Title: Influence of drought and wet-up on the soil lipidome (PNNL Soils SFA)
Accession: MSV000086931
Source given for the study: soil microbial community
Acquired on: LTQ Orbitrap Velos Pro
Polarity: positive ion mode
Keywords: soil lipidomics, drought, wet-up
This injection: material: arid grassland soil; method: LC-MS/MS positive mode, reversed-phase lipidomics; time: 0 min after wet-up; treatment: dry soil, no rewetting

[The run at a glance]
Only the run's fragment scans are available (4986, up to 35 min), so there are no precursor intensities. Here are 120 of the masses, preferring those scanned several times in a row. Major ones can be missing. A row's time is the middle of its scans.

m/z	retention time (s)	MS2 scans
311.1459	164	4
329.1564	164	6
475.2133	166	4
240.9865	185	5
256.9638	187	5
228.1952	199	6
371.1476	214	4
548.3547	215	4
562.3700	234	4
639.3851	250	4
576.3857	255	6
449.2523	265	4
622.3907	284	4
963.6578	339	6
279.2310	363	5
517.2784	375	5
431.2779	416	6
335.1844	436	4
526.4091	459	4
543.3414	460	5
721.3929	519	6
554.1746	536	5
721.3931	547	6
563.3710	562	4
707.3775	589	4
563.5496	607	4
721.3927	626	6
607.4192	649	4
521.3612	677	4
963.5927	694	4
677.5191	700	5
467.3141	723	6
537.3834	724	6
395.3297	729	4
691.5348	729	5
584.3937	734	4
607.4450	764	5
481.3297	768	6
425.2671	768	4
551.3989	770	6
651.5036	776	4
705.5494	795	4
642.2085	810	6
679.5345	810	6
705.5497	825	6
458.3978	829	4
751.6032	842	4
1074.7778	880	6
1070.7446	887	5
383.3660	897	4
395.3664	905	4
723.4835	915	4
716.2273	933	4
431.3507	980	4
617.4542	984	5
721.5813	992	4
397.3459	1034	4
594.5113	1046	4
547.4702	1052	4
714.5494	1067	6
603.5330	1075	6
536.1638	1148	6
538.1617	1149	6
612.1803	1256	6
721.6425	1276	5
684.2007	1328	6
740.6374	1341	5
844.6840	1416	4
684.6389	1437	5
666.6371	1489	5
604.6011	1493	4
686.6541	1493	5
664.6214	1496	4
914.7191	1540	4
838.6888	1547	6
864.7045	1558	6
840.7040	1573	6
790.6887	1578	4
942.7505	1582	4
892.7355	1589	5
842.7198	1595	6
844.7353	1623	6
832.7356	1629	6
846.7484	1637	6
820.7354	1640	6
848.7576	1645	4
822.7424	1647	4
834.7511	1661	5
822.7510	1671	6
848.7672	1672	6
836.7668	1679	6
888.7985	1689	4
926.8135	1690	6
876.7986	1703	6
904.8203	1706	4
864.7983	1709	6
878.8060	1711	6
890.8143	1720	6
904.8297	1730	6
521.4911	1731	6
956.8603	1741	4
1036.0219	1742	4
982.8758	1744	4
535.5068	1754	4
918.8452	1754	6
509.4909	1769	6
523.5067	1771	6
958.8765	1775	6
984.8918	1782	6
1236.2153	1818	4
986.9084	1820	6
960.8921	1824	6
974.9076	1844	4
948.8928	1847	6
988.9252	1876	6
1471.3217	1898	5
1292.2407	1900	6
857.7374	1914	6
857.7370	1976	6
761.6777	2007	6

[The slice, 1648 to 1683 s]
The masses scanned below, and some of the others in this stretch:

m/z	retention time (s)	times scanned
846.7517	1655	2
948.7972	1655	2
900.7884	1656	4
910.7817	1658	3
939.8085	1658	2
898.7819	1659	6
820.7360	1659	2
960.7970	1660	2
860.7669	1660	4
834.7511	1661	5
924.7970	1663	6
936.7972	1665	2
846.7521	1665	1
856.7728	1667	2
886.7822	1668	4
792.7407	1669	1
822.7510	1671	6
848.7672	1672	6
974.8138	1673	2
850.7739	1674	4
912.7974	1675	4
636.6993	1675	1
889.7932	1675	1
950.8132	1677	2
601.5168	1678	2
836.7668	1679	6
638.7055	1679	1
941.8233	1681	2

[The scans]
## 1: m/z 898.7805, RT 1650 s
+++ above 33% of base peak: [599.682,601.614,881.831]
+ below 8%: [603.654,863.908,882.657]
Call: Composition C57H104NO6+; not identified further. This scan alone may not settle the call.

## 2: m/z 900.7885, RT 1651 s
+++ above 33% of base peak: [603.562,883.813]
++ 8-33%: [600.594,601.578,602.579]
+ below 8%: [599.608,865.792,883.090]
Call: Tentative composition C57H104NO6+. The selected precursor is its M+2 isotope peak.

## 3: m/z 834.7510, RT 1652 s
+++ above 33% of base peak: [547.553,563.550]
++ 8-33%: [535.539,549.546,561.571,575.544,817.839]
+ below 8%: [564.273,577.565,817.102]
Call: Composition C52H100NO6+; not identified further. This scan alone may not settle the call.

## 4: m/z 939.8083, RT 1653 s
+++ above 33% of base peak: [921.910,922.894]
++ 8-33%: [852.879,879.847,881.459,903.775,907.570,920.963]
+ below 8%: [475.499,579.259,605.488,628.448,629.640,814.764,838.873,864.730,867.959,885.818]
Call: Tentative composition C59H107N2O6+. This ion alone may not settle the call.

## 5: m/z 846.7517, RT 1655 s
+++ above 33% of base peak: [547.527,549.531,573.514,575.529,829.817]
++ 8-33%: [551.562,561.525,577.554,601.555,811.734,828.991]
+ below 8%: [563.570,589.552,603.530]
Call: Tentative composition C53H100NO6+.

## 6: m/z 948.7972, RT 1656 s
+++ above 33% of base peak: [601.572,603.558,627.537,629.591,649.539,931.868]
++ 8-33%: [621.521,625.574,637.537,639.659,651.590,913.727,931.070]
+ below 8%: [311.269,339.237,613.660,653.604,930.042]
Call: Tentative composition C61H106NO6+. Confidence 0.80. Likely class: Glycerolipids.
Peak formulas, by exact mass: m/z 653.604 C41H81O5+ | m/z 651.590 C41H79O5+ | m/z 649.539 C40H73O6+ | m/z 637.537 C39H73O6+ | m/z 627.537 C44H69NO+• | m/z 625.574 C39H77O5+ | m/z 621.521 C42H69O3+ | m/z 613.660 C44H85+ | m/z 603.558 C39H73NO3+• | m/z 601.572 C37H77O5+

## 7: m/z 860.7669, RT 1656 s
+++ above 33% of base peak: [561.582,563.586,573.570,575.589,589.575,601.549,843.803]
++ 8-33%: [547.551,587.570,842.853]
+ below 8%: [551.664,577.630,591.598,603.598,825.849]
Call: Tentative composition C54H102NO6+. This scan alone may not settle the call.

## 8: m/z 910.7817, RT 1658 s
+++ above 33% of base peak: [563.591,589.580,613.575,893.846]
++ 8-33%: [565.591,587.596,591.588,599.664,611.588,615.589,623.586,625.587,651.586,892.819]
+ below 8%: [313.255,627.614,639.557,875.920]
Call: Tentative composition C58H104NO6+.

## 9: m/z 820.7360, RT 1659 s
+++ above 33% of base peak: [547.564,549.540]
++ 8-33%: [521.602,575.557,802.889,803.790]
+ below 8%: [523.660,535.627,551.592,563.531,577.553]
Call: Tentative composition C51H98NO6+. This scan alone may not settle the call. Some main peaks are unassigned, so the spectrum may be mixed.

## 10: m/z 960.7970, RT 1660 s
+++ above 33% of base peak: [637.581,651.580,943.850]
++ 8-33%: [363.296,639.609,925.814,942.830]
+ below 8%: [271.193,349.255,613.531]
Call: Tentative composition C62H106NO6+.

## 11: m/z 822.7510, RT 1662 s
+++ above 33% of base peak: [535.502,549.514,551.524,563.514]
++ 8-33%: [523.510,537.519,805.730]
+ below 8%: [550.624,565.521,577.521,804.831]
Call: Tentative composition C51H100NO6+. This scan alone may not settle the call.

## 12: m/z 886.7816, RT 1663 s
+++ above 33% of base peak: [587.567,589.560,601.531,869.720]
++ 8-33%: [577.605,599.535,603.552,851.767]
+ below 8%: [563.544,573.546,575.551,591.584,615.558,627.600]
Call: Composition C56H104NO6+; not identified further. This scan alone may not settle the call.

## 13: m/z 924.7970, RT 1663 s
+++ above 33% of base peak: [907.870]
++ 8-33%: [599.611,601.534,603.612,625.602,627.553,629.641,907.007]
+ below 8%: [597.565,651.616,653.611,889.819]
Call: Tentative composition C59H106NO6+. Some main peaks are unassigned, so the spectrum may be mixed.

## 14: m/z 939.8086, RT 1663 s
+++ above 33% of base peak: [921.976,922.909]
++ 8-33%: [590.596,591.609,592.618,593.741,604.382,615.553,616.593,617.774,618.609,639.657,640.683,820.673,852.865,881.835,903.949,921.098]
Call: Tentative composition C59H107N2O6+. This ion alone may not settle the call.

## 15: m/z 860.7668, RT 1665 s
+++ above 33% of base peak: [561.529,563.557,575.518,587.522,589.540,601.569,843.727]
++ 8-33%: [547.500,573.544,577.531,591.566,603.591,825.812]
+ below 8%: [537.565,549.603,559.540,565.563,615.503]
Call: Tentative composition C54H102NO6+.

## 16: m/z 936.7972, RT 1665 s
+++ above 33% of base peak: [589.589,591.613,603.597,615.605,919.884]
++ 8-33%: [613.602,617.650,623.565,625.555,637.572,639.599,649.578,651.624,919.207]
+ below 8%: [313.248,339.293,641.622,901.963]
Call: Tentative composition C60H106NO6+.

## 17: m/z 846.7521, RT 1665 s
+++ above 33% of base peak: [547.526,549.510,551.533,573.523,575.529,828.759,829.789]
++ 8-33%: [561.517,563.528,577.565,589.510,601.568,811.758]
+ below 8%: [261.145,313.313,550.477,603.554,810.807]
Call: Tentative composition C53H100NO6+.

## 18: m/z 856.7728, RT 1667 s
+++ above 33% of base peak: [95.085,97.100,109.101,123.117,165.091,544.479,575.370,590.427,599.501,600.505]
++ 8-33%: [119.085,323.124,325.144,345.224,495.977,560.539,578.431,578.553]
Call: Tentative composition C55H102NO5+. This scan alone may not settle the call.

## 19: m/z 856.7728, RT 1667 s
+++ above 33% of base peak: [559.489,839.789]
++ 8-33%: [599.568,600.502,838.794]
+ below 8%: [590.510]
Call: Tentative composition C55H102NO5+. This scan alone may not settle the call. Some main peaks are unassigned, so the spectrum may be mixed.

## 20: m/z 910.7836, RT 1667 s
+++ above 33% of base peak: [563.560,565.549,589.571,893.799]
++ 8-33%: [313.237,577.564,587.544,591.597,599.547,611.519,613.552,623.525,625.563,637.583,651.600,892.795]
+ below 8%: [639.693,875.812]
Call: Tentative composition C58H104NO6+.

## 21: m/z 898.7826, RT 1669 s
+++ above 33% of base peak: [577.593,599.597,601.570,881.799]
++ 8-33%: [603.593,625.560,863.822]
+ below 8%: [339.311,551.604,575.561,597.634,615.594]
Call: Tentative composition C57H104NO6+. This scan alone may not settle the call. Some main peaks are unassigned, so the spectrum may be mixed.

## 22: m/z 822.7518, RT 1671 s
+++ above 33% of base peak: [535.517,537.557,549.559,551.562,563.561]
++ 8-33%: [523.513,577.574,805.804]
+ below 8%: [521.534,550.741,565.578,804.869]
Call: Tentative composition C51H100NO6+. This scan alone may not settle the call. Confidence 0.73.
Peak formulas, by exact mass: m/z 549.559 C37H73O2+ | m/z 537.557 C36H73O2+

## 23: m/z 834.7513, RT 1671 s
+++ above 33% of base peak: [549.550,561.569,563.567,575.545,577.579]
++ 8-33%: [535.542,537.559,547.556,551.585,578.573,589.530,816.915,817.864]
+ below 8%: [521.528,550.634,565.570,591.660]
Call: Tentative composition C52H100NO6+.

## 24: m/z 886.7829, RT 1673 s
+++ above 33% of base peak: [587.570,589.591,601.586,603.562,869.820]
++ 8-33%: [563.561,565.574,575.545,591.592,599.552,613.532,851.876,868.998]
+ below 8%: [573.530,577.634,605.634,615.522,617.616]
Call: Ion C56H104NO6+, likely [M+NH4]+ of C56H100O6; structure open.

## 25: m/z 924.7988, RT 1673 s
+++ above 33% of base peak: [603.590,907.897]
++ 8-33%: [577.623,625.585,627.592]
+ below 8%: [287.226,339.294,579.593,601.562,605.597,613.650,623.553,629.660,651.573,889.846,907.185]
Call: Tentative composition C59H106NO6+.

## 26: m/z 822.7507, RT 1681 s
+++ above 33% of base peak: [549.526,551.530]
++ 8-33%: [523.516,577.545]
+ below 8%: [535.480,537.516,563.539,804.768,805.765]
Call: Composition C51H100NO6+; not identified further. This scan alone may not settle the call.

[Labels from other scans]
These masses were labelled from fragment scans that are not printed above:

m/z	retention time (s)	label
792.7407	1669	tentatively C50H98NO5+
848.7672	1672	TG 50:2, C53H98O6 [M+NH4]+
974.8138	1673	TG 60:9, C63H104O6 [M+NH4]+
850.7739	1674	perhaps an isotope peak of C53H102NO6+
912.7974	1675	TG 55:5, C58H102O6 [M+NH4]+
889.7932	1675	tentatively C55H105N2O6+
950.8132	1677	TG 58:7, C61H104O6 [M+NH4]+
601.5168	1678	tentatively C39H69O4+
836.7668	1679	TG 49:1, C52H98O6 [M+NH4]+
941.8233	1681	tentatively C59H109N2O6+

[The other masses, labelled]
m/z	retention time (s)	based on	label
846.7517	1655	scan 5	tentatively C53H100NO6+
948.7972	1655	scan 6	tentatively C61H106NO6+
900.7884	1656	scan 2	perhaps an isotope peak of C57H104NO6+
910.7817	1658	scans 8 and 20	tentatively C58H104NO6+
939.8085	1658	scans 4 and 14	tentatively C59H107N2O6+
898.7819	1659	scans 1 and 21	probably C57H104NO6+
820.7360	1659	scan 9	tentatively C51H98NO6+ (the spectrum may be mixed)
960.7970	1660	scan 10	tentatively C62H106NO6+
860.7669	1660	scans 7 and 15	tentatively C54H102NO6+
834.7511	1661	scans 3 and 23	probably C52H100NO6+
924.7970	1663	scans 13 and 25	tentatively C59H106NO6+ (the spectrum may be mixed)
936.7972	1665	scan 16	tentatively C60H106NO6+
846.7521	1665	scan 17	tentatively C53H100NO6+
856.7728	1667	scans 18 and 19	tentatively C55H102NO5+
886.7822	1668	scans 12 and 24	probably C56H100O6 [M+NH4]+
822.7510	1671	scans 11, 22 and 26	tentatively C51H100NO6+
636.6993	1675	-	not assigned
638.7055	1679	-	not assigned